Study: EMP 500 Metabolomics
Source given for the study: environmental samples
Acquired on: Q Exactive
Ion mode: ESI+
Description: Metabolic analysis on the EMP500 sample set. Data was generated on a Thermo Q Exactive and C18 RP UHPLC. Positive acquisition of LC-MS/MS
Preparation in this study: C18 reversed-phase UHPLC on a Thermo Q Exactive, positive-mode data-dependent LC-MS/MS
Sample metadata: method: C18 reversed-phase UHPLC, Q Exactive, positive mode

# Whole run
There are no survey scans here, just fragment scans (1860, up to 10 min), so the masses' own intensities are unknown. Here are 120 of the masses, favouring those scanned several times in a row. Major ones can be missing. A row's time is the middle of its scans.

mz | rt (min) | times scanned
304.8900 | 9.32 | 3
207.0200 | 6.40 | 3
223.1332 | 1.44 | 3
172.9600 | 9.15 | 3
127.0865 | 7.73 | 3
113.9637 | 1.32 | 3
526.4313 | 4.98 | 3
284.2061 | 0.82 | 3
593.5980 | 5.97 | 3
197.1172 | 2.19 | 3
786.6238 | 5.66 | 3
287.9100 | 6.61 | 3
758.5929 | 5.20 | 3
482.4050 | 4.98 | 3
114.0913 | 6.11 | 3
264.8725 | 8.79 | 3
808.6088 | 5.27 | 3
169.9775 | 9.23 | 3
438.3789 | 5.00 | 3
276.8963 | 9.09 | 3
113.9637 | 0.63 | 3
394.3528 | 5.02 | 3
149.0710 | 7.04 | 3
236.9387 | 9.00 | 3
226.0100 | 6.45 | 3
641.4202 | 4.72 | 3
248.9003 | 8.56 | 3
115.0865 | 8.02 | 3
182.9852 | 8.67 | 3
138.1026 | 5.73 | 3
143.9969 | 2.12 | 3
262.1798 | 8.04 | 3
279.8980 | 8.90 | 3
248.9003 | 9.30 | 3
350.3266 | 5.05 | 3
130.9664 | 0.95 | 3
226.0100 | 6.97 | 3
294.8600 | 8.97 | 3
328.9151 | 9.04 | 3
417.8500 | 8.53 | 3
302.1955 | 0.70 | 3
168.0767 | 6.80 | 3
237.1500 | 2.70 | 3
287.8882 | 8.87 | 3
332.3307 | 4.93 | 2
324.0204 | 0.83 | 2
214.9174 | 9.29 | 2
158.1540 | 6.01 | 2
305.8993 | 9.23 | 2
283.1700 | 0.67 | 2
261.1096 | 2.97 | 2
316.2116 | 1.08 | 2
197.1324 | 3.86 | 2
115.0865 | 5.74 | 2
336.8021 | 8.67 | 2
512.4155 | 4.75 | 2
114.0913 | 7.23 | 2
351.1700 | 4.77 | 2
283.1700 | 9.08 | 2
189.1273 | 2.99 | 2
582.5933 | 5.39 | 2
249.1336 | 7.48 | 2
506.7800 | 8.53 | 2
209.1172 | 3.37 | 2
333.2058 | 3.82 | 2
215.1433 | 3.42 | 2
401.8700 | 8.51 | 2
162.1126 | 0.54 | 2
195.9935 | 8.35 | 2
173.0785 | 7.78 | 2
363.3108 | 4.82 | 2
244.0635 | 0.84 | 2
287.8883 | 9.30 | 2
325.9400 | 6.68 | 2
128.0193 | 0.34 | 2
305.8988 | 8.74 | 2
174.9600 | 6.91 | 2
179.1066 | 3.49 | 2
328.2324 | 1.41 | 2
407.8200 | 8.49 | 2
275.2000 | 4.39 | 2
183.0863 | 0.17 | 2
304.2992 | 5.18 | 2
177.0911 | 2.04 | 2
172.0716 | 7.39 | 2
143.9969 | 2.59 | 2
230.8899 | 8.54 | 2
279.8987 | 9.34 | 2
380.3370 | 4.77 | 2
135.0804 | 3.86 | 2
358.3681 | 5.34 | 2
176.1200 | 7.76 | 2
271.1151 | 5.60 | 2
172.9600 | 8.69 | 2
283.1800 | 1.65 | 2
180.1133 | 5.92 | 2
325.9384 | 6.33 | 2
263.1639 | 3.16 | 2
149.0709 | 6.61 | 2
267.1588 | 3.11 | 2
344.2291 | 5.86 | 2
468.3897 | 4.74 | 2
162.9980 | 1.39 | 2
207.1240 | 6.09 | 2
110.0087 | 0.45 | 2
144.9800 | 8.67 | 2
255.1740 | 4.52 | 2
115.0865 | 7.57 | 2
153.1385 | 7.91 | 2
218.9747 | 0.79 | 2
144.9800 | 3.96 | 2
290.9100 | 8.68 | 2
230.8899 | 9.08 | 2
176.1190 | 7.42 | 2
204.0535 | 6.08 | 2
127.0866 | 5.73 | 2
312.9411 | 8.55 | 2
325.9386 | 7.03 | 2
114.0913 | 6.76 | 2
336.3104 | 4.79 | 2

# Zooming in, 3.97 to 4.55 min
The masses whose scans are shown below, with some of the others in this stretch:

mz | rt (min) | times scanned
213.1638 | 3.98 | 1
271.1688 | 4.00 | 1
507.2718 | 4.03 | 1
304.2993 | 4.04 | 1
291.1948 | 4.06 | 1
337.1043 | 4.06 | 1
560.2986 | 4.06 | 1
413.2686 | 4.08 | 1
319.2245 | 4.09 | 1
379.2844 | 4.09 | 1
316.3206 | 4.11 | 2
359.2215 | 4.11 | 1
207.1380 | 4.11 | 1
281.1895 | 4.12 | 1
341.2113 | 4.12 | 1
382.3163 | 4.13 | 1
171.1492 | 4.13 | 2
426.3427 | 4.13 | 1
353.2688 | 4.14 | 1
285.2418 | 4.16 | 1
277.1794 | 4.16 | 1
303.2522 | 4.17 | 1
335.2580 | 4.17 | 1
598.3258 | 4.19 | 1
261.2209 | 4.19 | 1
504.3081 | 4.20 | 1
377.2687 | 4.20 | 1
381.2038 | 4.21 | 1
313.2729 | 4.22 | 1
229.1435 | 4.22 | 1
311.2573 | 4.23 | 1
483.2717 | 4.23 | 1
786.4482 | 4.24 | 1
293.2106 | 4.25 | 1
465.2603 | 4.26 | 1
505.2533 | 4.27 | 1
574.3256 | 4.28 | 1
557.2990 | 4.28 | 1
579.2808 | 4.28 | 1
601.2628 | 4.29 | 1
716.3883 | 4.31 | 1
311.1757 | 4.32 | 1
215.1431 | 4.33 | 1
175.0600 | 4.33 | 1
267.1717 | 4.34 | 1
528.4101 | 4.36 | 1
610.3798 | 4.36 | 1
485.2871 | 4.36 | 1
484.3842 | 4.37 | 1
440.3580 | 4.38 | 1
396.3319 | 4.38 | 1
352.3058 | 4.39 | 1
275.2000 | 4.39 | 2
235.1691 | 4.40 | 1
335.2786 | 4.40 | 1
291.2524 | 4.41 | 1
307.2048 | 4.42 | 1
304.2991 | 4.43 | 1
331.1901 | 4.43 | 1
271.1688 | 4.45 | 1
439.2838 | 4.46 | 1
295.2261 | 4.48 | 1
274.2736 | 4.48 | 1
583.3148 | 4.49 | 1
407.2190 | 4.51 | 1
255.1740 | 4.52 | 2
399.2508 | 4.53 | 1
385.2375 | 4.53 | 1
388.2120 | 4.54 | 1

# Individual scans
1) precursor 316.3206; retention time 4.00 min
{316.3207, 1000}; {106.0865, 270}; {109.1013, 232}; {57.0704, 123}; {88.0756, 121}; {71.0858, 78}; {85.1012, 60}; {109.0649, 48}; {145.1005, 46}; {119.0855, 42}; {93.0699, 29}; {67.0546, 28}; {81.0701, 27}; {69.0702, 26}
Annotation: Composition C19H42NO2+; not identified further. Confidence 0.93.
Peaks:
  m/z 57.0704 C4H9+
  m/z 67.0546 C5H7+
  m/z 69.0702 C5H9+
  m/z 71.0858 C5H11+
  m/z 81.0701 C6H9+
  m/z 85.1012 C6H13+
  m/z 93.0699 C7H9+
  m/z 109.1013 C8H13+
  m/z 316.3207 precursor

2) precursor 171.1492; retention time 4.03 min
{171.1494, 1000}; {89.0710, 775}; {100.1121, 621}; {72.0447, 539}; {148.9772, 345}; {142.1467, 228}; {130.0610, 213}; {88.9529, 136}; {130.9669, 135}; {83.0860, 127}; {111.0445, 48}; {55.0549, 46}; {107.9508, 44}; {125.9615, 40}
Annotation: Likely formula C9H18N2O ([M+H]+, ion C9H19N2O+). Confidence 0.89.
Possible structures for C9H18N2O [M+H]+ (probability):
  3-Cyclohexyl-1,1-dimethylurea, CN(C)C(=O)NC1CCCCC1 32%
  1-Cyclohexyl-3-ethylurea, CCNC(=O)NC1CCCCC1 4%
  none of these 64%
Peaks:
  m/z 55.0549 C4H7+
  m/z 72.0447 C3H6NO+ (C6H13N lost)
  m/z 83.0860 C6H11+ (C3H8N2O lost)
  m/z 89.0710 C3H9N2O+ (C6H10 lost)
  m/z 100.1121 C6H14N+ (C3H5NO lost)
  m/z 171.1494 precursor

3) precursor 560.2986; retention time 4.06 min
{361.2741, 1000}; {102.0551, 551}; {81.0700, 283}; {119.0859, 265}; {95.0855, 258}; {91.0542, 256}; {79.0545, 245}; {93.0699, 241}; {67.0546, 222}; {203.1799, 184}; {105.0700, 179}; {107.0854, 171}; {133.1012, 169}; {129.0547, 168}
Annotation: Likely formula C27H46NO9P ([M+H]+, ion C27H47NO9P+). Confidence 0.94.
Peaks:
  m/z 67.0546 C5H7+
  m/z 79.0545 C6H7+
  m/z 81.0700 C6H9+
  m/z 91.0542 C7H7+
  m/z 93.0699 C7H9+
  m/z 95.0855 C7H11+
  m/z 102.0551 C4H8NO2+
  m/z 105.0700 C8H9+
  m/z 107.0854 C8H11+
  m/z 119.0859 C9H11+
  m/z 129.0547 C6H9O3+
  m/z 133.1012 C10H13+
  m/z 203.1799 C15H23+
  m/z 361.2741 C23H37O3+

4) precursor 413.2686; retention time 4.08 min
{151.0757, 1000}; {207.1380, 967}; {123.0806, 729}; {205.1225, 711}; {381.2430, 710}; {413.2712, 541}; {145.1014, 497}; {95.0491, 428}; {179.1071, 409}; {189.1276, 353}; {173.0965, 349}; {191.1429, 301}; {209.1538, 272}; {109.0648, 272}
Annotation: Composition C26H37O4+; not identified further. Confidence 0.98.
Peaks:
  m/z 95.0491 C6H7O+
  m/z 109.0648 C7H9O+
  m/z 123.0806 C8H11O+
  m/z 145.1014 C11H13+
  m/z 151.0757 C9H11O2+
  m/z 173.0965 C12H13O+
  m/z 179.1071 C11H15O2+
  m/z 189.1276 C13H17O+
  m/z 191.1429 C13H19O+
  m/z 205.1225 C13H17O2+
  m/z 207.1380 C13H19O2+
  m/z 209.1538 C13H21O2+
  m/z 381.2430 C25H33O3+ (CH4O lost)
  m/z 413.2712 precursor

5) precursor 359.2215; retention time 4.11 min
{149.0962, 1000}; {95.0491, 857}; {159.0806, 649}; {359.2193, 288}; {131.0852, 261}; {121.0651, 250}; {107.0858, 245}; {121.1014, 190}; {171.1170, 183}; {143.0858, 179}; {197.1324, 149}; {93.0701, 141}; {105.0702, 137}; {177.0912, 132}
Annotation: Composition C22H31O4+; not identified further. Confidence 1.00.
Peaks:
  m/z 93.0701 C7H9+
  m/z 95.0491 C6H7O+
  m/z 105.0702 C8H9+
  m/z 107.0858 C8H11+
  m/z 121.0651 C8H9O+
  m/z 121.1014 C9H13+
  m/z 131.0852 C10H11+
  m/z 143.0858 C11H11+
  m/z 149.0962 C10H13O+
  m/z 159.0806 C11H11O+
  m/z 171.1170 C13H15+
  m/z 177.0912 C11H13O2+
  m/z 197.1324 C15H17+
  m/z 359.2193 precursor

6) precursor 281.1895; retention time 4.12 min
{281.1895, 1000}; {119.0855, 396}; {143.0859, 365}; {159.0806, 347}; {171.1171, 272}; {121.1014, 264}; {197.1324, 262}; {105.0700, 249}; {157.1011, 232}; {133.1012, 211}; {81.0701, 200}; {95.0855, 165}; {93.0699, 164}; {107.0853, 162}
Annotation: Composition C20H25O+; not identified further. Confidence 1.00.
Peaks:
  m/z 81.0701 C6H9+
  m/z 93.0699 C7H9+
  m/z 95.0855 C7H11+
  m/z 105.0700 C8H9+
  m/z 107.0853 C8H11+
  m/z 119.0855 C9H11+
  m/z 121.1014 C9H13+
  m/z 133.1012 C10H13+
  m/z 143.0859 C11H11+
  m/z 157.1011 C12H13+
  m/z 159.0806 C11H11O+
  m/z 171.1171 C13H15+
  m/z 197.1324 C15H17+ (C5H8O lost)
  m/z 281.1895 precursor

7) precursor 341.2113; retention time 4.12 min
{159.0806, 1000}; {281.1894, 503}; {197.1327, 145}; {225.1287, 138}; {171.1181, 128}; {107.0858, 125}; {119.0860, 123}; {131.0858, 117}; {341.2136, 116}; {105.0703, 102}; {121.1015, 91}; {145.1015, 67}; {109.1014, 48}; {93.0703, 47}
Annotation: Composition C22H29O3+; not identified further. Confidence 1.00.
Possible structures (probability):
  CC(=O)OC(=O)C=C(C)C=CC=C(C)C=CC1=C(C)C=CCC1(C)C as [M+H]+ 9%
  CC(=O)OC1CC(C)(C)C(=C=CC(C)=CC=CC(C)=CC=O)C(C)(O)C1 as [M+H-H2O]+ 4%
  none of these 87%
Peaks:
  m/z 93.0703 C7H9+
  m/z 105.0703 C8H9+
  m/z 107.0858 C8H11+
  m/z 109.1014 C8H13+
  m/z 119.0860 C9H11+
  m/z 121.1015 C9H13+
  m/z 131.0858 C10H11+
  m/z 145.1015 C11H13+
  m/z 159.0806 C11H11O+
  m/z 197.1327 C15H17+
  m/z 225.1287 C16H17O+
  m/z 281.1894 C20H25O+ (C2H4O2 lost)
  m/z 341.2136 precursor

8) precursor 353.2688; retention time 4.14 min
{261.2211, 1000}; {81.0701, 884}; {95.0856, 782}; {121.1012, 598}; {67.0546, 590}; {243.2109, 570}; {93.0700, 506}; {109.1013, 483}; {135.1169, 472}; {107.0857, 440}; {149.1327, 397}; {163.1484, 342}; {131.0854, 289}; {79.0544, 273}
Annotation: Composition C21H37O4+; not identified further. Confidence 1.00. Class: Fatty Acyls.
Peaks:
  m/z 67.0546 C5H7+
  m/z 79.0544 C6H7+
  m/z 81.0701 C6H9+
  m/z 93.0700 C7H9+
  m/z 95.0856 C7H11+
  m/z 107.0857 C8H11+
  m/z 109.1013 C8H13+
  m/z 121.1012 C9H13+
  m/z 131.0854 C10H11+
  m/z 135.1169 C10H15+
  m/z 149.1327 C11H17+
  m/z 163.1484 C12H19+
  m/z 243.2109 C18H27+
  m/z 261.2211 C18H29O+ (C3H8O3 lost)

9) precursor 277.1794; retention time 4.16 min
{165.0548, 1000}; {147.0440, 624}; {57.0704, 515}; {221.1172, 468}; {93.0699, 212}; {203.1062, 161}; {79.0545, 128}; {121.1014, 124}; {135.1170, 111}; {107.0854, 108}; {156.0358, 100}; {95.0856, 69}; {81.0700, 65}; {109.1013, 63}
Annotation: Composition C17H25O3+; not identified further. Confidence 1.00.
Peaks:
  m/z 57.0704 C4H9+
  m/z 79.0545 C6H7+
  m/z 81.0700 C6H9+
  m/z 93.0699 C7H9+
  m/z 95.0856 C7H11+
  m/z 107.0854 C8H11+
  m/z 109.1013 C8H13+
  m/z 121.1014 C9H13+
  m/z 135.1170 C10H15+
  m/z 147.0440 C9H7O2+
  m/z 165.0548 C9H9O3+
  m/z 203.1062 C13H15O2+ (C4H10O lost)
  m/z 221.1172 C13H17O3+ (C4H8 lost)

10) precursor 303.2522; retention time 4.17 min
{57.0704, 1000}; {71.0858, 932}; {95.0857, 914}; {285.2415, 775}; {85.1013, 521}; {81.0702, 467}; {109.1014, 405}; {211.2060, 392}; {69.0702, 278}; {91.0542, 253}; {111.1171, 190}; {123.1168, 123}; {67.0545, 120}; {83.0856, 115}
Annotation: C17H34O4, seen as [M+H]+: MG 14:0.
Peaks:
  m/z 57.0704 C4H9+
  m/z 67.0545 C5H7+
  m/z 69.0702 C5H9+
  m/z 71.0858 C5H11+
  m/z 81.0702 C6H9+
  m/z 83.0856 C6H11+
  m/z 85.1013 C6H13+
  m/z 95.0857 C7H11+
  m/z 109.1014 C8H13+
  m/z 111.1171 C8H15+
  m/z 123.1168 C9H15+
  m/z 211.2060 C14H27O+ (C3H8O3 lost)
  m/z 285.2415 C17H33O3+ (H2O lost)

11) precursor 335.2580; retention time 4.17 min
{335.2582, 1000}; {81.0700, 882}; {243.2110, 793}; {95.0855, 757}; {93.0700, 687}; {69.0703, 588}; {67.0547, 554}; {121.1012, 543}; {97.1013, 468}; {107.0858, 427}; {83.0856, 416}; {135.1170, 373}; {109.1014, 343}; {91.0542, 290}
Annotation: Composition C21H35O3+; not identified further. Confidence 1.00.
Peaks:
  m/z 67.0547 C5H7+
  m/z 69.0703 C5H9+
  m/z 81.0700 C6H9+
  m/z 83.0856 C6H11+
  m/z 91.0542 C7H7+
  m/z 93.0700 C7H9+
  m/z 95.0855 C7H11+
  m/z 97.1013 C7H13+
  m/z 107.0858 C8H11+
  m/z 109.1014 C8H13+
  m/z 121.1012 C9H13+
  m/z 135.1170 C10H15+
  m/z 243.2110 C18H27+ (C3H8O3 lost)
  m/z 335.2582 precursor

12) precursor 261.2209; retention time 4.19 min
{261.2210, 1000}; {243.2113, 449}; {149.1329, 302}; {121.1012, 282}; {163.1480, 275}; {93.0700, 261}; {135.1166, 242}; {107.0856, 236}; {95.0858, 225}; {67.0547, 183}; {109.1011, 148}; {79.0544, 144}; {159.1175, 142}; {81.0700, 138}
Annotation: Composition C18H29O+; not identified further. Confidence 1.00.
Peaks:
  m/z 67.0547 C5H7+
  m/z 79.0544 C6H7+
  m/z 81.0700 C6H9+
  m/z 93.0700 C7H9+
  m/z 95.0858 C7H11+
  m/z 107.0856 C8H11+
  m/z 109.1011 C8H13+
  m/z 121.1012 C9H13+
  m/z 135.1166 C10H15+
  m/z 149.1329 C11H17+
  m/z 159.1175 C12H15+
  m/z 163.1480 C12H19+ (C6H10O lost)
  m/z 243.2113 C18H27+ (H2O lost)
  m/z 261.2210 precursor

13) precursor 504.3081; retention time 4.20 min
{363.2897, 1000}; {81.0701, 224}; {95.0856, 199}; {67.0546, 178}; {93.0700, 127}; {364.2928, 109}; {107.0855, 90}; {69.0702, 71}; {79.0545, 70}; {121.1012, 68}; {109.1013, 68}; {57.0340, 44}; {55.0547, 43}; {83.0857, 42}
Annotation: Level 3: LPE 20:3 | C25H46NO7P | [M+H]+.
Peaks:
  m/z 55.0547 C4H7+
  m/z 57.0340 C3H5O+
  m/z 67.0546 C5H7+
  m/z 69.0702 C5H9+
  m/z 79.0545 C6H7+
  m/z 81.0701 C6H9+
  m/z 83.0857 C6H11+
  m/z 93.0700 C7H9+
  m/z 95.0856 C7H11+
  m/z 107.0855 C8H11+
  m/z 109.1013 C8H13+
  m/z 121.1012 C9H13+
  m/z 363.2897 C23H39O3+

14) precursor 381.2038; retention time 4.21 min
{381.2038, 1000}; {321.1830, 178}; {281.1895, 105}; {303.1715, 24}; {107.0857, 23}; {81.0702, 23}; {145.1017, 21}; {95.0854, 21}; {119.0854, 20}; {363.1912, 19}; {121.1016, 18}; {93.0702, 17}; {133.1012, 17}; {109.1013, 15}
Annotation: Likely formula C22H30O4 ([M+Na]+, ion C22H30NaO4+). Confidence 0.94.
Peaks:
  m/z 81.0702 C6H9+
  m/z 93.0702 C7H9+
  m/z 95.0854 C7H11+
  m/z 107.0857 C8H11+
  m/z 109.1013 C8H13+
  m/z 119.0854 C9H11+
  m/z 121.1016 C9H13+
  m/z 133.1012 C10H13+
  m/z 145.1017 C11H13+
  m/z 281.1895 C20H25O+
  m/z 303.1715 C20H24NaO+ (C2H6O3 lost)
  m/z 321.1830 C20H26NaO2+ (C2H4O2 lost)
  m/z 381.2038 precursor

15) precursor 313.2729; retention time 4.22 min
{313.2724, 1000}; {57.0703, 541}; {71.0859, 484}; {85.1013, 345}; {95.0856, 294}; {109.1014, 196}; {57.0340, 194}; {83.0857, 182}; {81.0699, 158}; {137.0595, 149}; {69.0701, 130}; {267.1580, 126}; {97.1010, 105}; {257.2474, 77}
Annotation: Composition C19H37O3+; not identified further. Confidence 1.00.
Peaks:
  m/z 57.0340 C3H5O+
  m/z 57.0703 C4H9+
  m/z 69.0701 C5H9+
  m/z 71.0859 C5H11+
  m/z 81.0699 C6H9+
  m/z 83.0857 C6H11+
  m/z 85.1013 C6H13+
  m/z 95.0856 C7H11+
  m/z 97.1010 C7H13+
  m/z 109.1014 C8H13+
  m/z 257.2474 C16H33O2+ (C3H4O lost)
  m/z 313.2724 precursor

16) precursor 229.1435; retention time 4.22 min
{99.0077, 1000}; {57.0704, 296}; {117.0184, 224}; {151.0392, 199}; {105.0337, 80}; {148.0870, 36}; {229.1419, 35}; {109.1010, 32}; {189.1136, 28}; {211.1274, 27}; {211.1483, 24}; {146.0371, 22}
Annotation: Likely formula C12H20O4 ([M+H]+, ion C12H21O4+). Confidence 0.97.
Peaks:
  m/z 57.0704 C4H9+
  m/z 99.0077 C4H3O3+
  m/z 105.0337 C7H5O+
  m/z 117.0184 C4H5O4+
  m/z 229.1419 precursor

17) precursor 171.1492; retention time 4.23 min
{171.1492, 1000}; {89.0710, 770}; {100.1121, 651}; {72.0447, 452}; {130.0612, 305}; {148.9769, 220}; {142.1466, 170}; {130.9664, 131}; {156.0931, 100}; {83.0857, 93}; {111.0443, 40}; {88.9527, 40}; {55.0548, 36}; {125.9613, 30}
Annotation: Likely formula C9H18N2O ([M+H]+, ion C9H19N2O+). Confidence 0.91.
Peaks:
  m/z 55.0548 C4H7+
  m/z 72.0447 C3H6NO+ (C6H13N lost)
  m/z 83.0857 C6H11+ (C3H8N2O lost)
  m/z 89.0710 C3H9N2O+ (C6H10 lost)
  m/z 100.1121 C6H14N+ (C3H5NO lost)
  m/z 171.1492 precursor

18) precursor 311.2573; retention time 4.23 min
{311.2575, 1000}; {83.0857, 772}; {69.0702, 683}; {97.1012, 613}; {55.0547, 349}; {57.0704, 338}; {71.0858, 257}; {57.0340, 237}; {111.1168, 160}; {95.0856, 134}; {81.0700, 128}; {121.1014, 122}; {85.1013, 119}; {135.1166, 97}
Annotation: Composition C19H35O3+; not identified further. Confidence 1.00.
Peaks:
  m/z 55.0547 C4H7+
  m/z 57.0340 C3H5O+
  m/z 57.0704 C4H9+
  m/z 69.0702 C5H9+
  m/z 71.0858 C5H11+
  m/z 81.0700 C6H9+
  m/z 83.0857 C6H11+
  m/z 85.1013 C6H13+
  m/z 95.0856 C7H11+
  m/z 97.1012 C7H13+
  m/z 111.1168 C8H15+
  m/z 121.1014 C9H13+
  m/z 135.1166 C10H15+
  m/z 311.2575 precursor

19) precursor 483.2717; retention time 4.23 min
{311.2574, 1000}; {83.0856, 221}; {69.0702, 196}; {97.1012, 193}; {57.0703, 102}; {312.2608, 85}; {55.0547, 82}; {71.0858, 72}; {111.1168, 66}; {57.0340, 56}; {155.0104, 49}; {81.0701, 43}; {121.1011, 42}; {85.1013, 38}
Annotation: Likely formula C22H43O9P ([M+H]+, ion C22H44O9P+). Confidence 0.97.
Peaks:
  m/z 55.0547 C4H7+
  m/z 57.0340 C3H5O+
  m/z 57.0703 C4H9+
  m/z 69.0702 C5H9+
  m/z 71.0858 C5H11+
  m/z 81.0701 C6H9+
  m/z 83.0856 C6H11+
  m/z 97.1012 C7H13+
  m/z 111.1168 C8H15+
  m/z 121.1011 C9H13+
  m/z 155.0104 C3H8O5P+
  m/z 311.2574 C19H35O3+

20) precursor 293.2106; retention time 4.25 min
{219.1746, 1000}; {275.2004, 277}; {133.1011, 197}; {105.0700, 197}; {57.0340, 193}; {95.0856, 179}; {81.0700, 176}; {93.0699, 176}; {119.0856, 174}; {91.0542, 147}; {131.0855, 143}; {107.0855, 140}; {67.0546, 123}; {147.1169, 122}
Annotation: Composition C18H29O3+; not identified further. May be an in-source fragment. Confidence 1.00.
Peaks:
  m/z 57.0340 C3H5O+
  m/z 67.0546 C5H7+
  m/z 81.0700 C6H9+
  m/z 91.0542 C7H7+
  m/z 93.0699 C7H9+
  m/z 95.0856 C7H11+
  m/z 105.0700 C8H9+
  m/z 107.0855 C8H11+
  m/z 119.0856 C9H11+
  m/z 131.0855 C10H11+
  m/z 133.1011 C10H13+
  m/z 147.1169 C11H15+
  m/z 219.1746 C15H23O+ (C3H6O2 lost)
  m/z 275.2004 C18H27O2+ (H2O lost)

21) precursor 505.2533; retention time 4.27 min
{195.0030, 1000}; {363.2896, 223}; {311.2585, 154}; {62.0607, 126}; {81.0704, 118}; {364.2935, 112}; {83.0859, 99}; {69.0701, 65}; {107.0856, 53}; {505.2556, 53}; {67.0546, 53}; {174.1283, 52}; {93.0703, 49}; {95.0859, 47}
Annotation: Elutes with scan 19, and together they fit one molecule, C22H43O9P, as [M+H]+ there and [M+Na]+ here. The ion is then C22H43NaO9P+.
Peaks:
  m/z 67.0546 C5H7+
  m/z 69.0701 C5H9+
  m/z 81.0704 C6H9+
  m/z 83.0859 C6H11+
  m/z 93.0703 C7H9+
  m/z 95.0859 C7H11+
  m/z 107.0856 C8H11+
  m/z 195.0030 C3H9NaO6P+
  m/z 311.2585 C19H35O3+
  m/z 505.2556 precursor

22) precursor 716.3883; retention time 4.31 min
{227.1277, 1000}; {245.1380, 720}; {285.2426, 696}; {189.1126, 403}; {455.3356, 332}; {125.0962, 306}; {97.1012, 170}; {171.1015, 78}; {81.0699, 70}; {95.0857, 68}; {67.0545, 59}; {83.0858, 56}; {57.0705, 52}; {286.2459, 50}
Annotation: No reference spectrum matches. No confident formula. Low-mass fragments fit 125.0962 C8H13O+, 97.1012 C7H13+, 95.0857 C7H11+, 83.0858 C6H11+, 81.0699 C6H9+, 67.0545 C5H7+, 57.0705 C4H9+.

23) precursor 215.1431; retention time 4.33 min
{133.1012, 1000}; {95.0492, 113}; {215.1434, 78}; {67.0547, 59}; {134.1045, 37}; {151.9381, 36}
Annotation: Ion formula probably C15H19O+. Confidence 0.86.
Peaks:
  m/z 67.0547 C5H7+
  m/z 95.0492 C6H7O+
  m/z 133.1012 C10H13+ (C5H6O lost)
  m/z 215.1434 precursor

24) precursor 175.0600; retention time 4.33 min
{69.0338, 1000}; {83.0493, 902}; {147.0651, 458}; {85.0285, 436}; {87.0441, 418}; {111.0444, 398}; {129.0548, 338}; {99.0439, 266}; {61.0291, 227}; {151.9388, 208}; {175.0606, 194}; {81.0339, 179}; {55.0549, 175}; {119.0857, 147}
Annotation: Composition C7H11O5+; not identified further. Confidence 1.00.
Peaks:
  m/z 55.0549 C4H7+
  m/z 61.0291 C2H5O2+
  m/z 69.0338 C4H5O+
  m/z 81.0339 C5H5O+ (C2H6O4 lost)
  m/z 83.0493 C5H7O+ (C2H4O4 lost)
  m/z 85.0285 C4H5O2+ (C3H6O3 lost)
  m/z 87.0441 C4H7O2+ (C3H4O3 lost)
  m/z 99.0439 C5H7O2+ (C2H4O3 lost)
  m/z 111.0444 C6H7O2+ (CH2O2 + H2O lost)
  m/z 129.0548 C6H9O3+ (CH2O2 lost)
  m/z 147.0651 C6H11O4+ (CO lost)
  m/z 175.0606 precursor

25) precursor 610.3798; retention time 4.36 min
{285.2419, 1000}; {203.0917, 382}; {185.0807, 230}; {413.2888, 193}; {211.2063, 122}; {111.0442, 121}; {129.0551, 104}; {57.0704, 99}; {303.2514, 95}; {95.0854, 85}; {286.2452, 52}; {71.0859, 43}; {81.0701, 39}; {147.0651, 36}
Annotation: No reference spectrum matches. Formula candidates: C29H56NO12+, score 0.71. Under C29H56NO12+: assigned ions: 413.2888 C23H41O6+, 285.2419 C17H33O3+, 211.2063 C14H27O+, 203.0917 C9H15O5+, 185.0807 C9H13O4+, 129.0551 C6H9O3+, 111.0442 C6H7O2+, 95.0854 C7H11+, 71.0859 C5H11+, 57.0704 C4H9+.

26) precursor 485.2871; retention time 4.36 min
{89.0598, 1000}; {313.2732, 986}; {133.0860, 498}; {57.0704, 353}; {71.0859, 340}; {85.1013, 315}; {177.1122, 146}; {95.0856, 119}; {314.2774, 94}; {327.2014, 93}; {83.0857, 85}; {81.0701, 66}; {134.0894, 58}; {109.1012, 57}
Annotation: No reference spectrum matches. Formula candidates: C22H46O9P+, score 0.44; C29H41O6+, score 0.09. Low-mass fragments fit 133.0860 C6H13O3+, 109.1012 C8H13+, 95.0856 C7H11+, 89.0598 C4H9O2+, 85.1013 C6H13+, 83.0857 C6H11+, 81.0701 C6H9+, 71.0859 C5H11+, 57.0704 C4H9+. Commonly read as 133.0860 (polyethylene glycol unit), 89.0598 (polyethylene glycol unit), though other structures fit.

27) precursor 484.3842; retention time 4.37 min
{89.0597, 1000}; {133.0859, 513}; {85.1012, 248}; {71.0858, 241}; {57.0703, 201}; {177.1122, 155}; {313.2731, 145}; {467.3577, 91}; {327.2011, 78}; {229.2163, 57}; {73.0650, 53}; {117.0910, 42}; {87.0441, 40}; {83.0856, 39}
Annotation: Tentatively CCCCCCCCCCOCCOCCOCCOCCOCCOCCOCCO or a related isomer (C24H50O8, [M+NH4]+). Confidence 0.68. Class: Organooxygen compounds.
Peaks:
  m/z 57.0703 C4H9+
  m/z 71.0858 C5H11+
  m/z 73.0650 C4H9O+
  m/z 85.1012 C6H13+
  m/z 89.0597 C4H9O2+
  m/z 117.0910 C6H13O2+
  m/z 133.0859 C6H13O3+
  m/z 177.1122 C8H17O4+
  m/z 229.2163 C14H29O2+
  m/z 327.2011 C14H31O8+
  m/z 467.3577 C24H51O8+ (NH3 lost)

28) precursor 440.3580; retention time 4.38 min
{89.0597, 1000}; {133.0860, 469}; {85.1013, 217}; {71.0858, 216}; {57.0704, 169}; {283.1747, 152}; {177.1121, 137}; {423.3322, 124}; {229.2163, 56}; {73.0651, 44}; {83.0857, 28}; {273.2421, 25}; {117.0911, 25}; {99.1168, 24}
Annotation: Likely formula C22H46O7 ([M+NH4]+, ion C22H50NO7+). Confidence 0.98.
Possible structures for C22H46O7 [M+NH4]+ (probability):
  CCCCCCCCCCOCCOCCOCCOCCOCCOCCO 45%
  CC(C)CCCCCCCOCCOCCOCCOCCOCCOCCO 6%
  none of these 49%
Peaks:
  m/z 57.0704 C4H9+
  m/z 71.0858 C5H11+
  m/z 73.0651 C4H9O+
  m/z 85.1013 C6H13+
  m/z 89.0597 C4H9O2+
  m/z 133.0860 C6H13O3+
  m/z 177.1121 C8H17O4+
  m/z 229.2163 C14H29O2+
  m/z 283.1747 C12H27O7+
  m/z 423.3322 C22H47O7+ (NH3 lost)

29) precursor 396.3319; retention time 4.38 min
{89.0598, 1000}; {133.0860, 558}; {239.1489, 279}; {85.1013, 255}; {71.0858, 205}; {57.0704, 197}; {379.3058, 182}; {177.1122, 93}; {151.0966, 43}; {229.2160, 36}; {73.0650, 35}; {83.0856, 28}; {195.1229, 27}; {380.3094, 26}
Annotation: Tentatively 2-[2-[2-[2-(2-decoxyethoxy)ethoxy]ethoxy]ethoxy]ethanol, CCCCCCCCCCOCCOCCOCCOCCOCCO or a related isomer (C20H42O6, [M+NH4]+). Confidence 0.53. Class: Organooxygen compounds.
Peaks:
  m/z 57.0704 C4H9+
  m/z 71.0858 C5H11+
  m/z 85.1013 C6H13+
  m/z 89.0598 C4H9O2+
  m/z 133.0860 C6H13O3+
  m/z 151.0966 C6H15O4+
  m/z 177.1122 C8H17O4+
  m/z 239.1489 C10H23O6+
  m/z 379.3058 C20H43O6+ (NH3 lost)

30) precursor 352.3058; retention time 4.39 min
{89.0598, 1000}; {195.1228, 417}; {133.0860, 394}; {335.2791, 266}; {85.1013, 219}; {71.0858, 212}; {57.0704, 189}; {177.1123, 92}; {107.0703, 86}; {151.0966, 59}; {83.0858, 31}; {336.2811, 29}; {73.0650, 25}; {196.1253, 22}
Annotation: Likely formula C18H38O5 ([M+NH4]+, ion C18H42NO5+). Confidence 0.97.
Possible structures for C18H38O5 [M+NH4]+ (probability):
  2-[2-[2-(2-decoxyethoxy)ethoxy]ethoxy]ethanol, CCCCCCCCCCOCCOCCOCCOCCO 37%
  2-[2-[2-[2-(8-methylnonoxy)ethoxy]ethoxy]ethoxy]ethanol, CC(C)CCCCCCCOCCOCCOCCOCCO 5%
  none of these 58%
Peaks:
  m/z 57.0704 C4H9+
  m/z 71.0858 C5H11+
  m/z 85.1013 C6H13+
  m/z 107.0703 C4H11O3+
  m/z 151.0966 C6H15O4+
  m/z 195.1228 C8H19O5+
  m/z 335.2791 C18H39O5+ (NH3 lost)

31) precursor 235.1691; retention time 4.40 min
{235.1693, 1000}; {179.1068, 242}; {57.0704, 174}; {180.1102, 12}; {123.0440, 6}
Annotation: Likely 3,5-Ditert-butyl-4-hydroxybenzaldehyde, CC(C)(C)c1cc(C=O)cc(C(C)(C)C)c1O (C15H22O2, [M+H]+). Confidence 0.88.
Possible structures for C15H22O2 [M+H]+ (probability):
  3,5-Ditert-butyl-4-hydroxybenzaldehyde, CC(C)(C)c1cc(C=O)cc(C(C)(C)C)c1O 88%
  3,5-Di-tert-butylsalicylaldehyde, CC(C)(C)c1cc(C=O)c(O)c(C(C)(C)C)c1 6%
  none of these 6%
Peaks:
  m/z 57.0704 C4H9+
  m/z 179.1068 C11H15O2+ (C4H8 lost)
  m/z 235.1693 precursor

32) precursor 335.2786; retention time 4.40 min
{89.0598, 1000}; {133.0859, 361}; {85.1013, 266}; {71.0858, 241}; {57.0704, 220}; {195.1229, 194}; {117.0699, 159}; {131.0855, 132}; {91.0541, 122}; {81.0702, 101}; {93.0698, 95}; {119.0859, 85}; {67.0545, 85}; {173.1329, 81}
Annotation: Elutes with scan 30, and the two masses fit one molecule, C18H38O5, as [M+NH4]+ there and [M+H]+ here. Tentatively 2-[2-[2-(2-decoxyethoxy)ethoxy]ethoxy]ethanol, CCCCCCCCCCOCCOCCOCCOCCO or a related isomer (C18H38O5, [M+H]+). Confidence 0.65.
Peaks:
  m/z 57.0704 C4H9+
  m/z 67.0545 C5H7+
  m/z 71.0858 C5H11+
  m/z 81.0702 C6H9+
  m/z 85.1013 C6H13+
  m/z 91.0541 C7H7+
  m/z 93.0698 C7H9+
  m/z 117.0699 C9H9+
  m/z 119.0859 C9H11+
  m/z 131.0855 C10H11+
  m/z 173.1329 C13H17+
  m/z 195.1229 C8H19O5+

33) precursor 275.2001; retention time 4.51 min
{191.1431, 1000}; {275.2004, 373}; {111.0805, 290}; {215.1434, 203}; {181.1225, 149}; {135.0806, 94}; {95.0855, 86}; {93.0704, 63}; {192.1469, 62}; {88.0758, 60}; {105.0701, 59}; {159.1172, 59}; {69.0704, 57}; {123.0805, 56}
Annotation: Composition C18H27O2+; not identified further. Confidence 1.00.
Peaks:
  m/z 69.0704 C5H9+
  m/z 93.0704 C7H9+
  m/z 95.0855 C7H11+
  m/z 105.0701 C8H9+
  m/z 111.0805 C7H11O+
  m/z 123.0805 C8H11O+
  m/z 135.0806 C9H11O+
  m/z 159.1172 C12H15+
  m/z 181.1225 C11H17O2+ (C7H10 lost)
  m/z 191.1431 C13H19O+ (C5H8O lost)
  m/z 215.1434 C15H19O+ (C3H8O lost)
  m/z 275.2004 precursor

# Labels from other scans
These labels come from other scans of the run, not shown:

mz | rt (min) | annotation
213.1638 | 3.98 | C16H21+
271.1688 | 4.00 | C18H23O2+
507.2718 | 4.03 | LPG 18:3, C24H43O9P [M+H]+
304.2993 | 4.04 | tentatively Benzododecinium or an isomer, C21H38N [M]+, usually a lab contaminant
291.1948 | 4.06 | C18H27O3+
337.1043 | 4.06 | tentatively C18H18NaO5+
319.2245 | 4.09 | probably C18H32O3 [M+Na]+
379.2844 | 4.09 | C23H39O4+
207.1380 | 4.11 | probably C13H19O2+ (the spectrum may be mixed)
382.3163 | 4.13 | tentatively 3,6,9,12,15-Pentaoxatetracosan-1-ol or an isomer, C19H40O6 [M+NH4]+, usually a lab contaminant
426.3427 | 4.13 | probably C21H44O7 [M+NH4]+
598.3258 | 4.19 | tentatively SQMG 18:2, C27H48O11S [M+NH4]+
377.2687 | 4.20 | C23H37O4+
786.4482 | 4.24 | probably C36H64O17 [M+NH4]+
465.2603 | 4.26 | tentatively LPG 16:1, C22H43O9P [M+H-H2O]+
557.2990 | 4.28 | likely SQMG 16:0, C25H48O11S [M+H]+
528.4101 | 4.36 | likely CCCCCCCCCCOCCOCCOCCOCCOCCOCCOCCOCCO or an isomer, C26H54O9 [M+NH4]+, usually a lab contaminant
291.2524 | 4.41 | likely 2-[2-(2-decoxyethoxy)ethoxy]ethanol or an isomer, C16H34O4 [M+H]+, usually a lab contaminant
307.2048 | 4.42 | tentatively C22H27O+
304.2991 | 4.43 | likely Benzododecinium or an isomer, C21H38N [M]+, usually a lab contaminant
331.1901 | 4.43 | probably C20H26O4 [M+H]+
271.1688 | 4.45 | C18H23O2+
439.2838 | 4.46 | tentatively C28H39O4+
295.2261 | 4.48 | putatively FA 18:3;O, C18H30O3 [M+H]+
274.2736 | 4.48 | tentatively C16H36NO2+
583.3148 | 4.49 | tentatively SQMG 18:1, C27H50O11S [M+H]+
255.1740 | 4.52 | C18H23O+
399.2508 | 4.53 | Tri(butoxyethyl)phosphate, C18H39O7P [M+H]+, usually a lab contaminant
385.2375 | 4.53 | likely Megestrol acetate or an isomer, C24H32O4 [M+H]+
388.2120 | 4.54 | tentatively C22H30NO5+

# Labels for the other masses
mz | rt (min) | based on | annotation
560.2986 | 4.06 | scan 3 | probably C27H46NO9P [M+H]+
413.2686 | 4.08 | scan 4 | C26H37O4+
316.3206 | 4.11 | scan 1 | C19H42NO2+
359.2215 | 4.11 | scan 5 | C22H31O4+
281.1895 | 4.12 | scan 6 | C20H25O+
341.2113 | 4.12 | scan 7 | C22H29O3+
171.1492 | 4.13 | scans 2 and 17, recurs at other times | probably C9H18N2O [M+H]+ (perhaps background, or a peak's tail)
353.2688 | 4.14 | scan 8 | C21H37O4+
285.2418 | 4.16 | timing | probably [M+H-H2O]+ of the molecule that gives 303.2522 (putatively MG 14:0)
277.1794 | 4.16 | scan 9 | C17H25O3+
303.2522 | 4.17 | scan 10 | putatively MG 14:0, C17H34O4 [M+H]+
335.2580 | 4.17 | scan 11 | C21H35O3+
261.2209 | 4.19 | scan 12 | C18H29O+
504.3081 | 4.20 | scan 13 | LPE 20:3, C25H46NO7P [M+H]+
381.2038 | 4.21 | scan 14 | probably C22H30O4 [M+Na]+
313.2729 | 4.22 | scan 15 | C19H37O3+
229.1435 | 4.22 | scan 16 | probably C12H20O4 [M+H]+
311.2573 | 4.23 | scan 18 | C19H35O3+
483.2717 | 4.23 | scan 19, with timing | probably [M+H]+ of the molecule that gives 465.2603 (tentatively LPG 16:1)
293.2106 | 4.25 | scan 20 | C18H29O3+
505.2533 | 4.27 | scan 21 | probably C22H43O9P [M+Na]+
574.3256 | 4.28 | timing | probably [M+NH4]+ of the molecule that gives 557.2990 (likely SQMG 16:0)
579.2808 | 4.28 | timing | probably [M+Na]+ of the molecule that gives 557.2990 (likely SQMG 16:0)
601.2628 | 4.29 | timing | probably [M+2Na-H]+ of the molecule that gives 557.2990 (likely SQMG 16:0)
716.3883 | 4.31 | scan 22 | unlabelled
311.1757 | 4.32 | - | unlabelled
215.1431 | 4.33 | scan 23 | tentatively C15H19O+
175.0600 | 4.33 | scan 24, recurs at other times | C7H11O5+ (perhaps background, or a peak's tail)
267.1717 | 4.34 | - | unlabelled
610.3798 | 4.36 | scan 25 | unlabelled
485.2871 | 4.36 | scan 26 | unlabelled
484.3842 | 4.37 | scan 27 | tentatively CCCCCCCCCCOCCOCCOCCOCCOCCOCCOCCO or an isomer, C24H50O8 [M+NH4]+, usually a lab contaminant
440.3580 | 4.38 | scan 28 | probably C22H46O7 [M+NH4]+, in a PEG-type series, so probably a contaminant
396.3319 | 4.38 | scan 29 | tentatively 2-[2-[2-[2-(2-decoxyethoxy)ethoxy]ethoxy]ethoxy]ethanol or an isomer, C20H42O6 [M+NH4]+, usually a lab contaminant
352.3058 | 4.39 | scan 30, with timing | probably [M+NH4]+ of the molecule that gives 335.2786 (C18H38O5), usually a lab contaminant
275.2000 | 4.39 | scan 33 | C18H27O2+
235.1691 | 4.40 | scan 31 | likely 3,5-Ditert-butyl-4-hydroxybenzaldehyde, C15H22O2 [M+H]+, usually a lab contaminant
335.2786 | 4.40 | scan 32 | tentatively 2-[2-[2-(2-decoxyethoxy)ethoxy]ethoxy]ethanol or an isomer, C18H38O5 [M+H]+, usually a lab contaminant
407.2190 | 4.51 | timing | probably [M+Na]+ of the molecule that gives 385.2375 (likely Megestrol acetate or an isomer)

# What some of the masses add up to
- At 4.17 min, 2 masses probably come from one molecule, putatively MG 14:0 (C17H34O4): 303.2522 [M+H]+ and 285.2418 [M+H-H2O]+.
- At 4.26 min, 2 masses probably come from one molecule, tentatively LPG 16:1 (C22H43O9P): 465.2603 [M+H-H2O]+ and 483.2717 [M+H]+.
- At 4.28 min, 4 masses probably come from one molecule, likely SQMG 16:0 (C25H48O11S): 557.2990 [M+H]+, 579.2808 [M+Na]+, 574.3256 [M+NH4]+ and 601.2628 [M+2Na-H]+.
- At 4.40 min, 2 masses probably come from one molecule, tentatively 2-[2-[2-(2-decoxyethoxy)ethoxy]ethoxy]ethanol or an isomer (C18H38O5), usually a lab contaminant: 335.2786 [M+H]+ and 352.3058 [M+NH4]+.
- At 4.53 min, 2 masses probably come from one molecule, likely Megestrol acetate or an isomer (C24H32O4): 385.2375 [M+H]+ and 407.2190 [M+Na]+.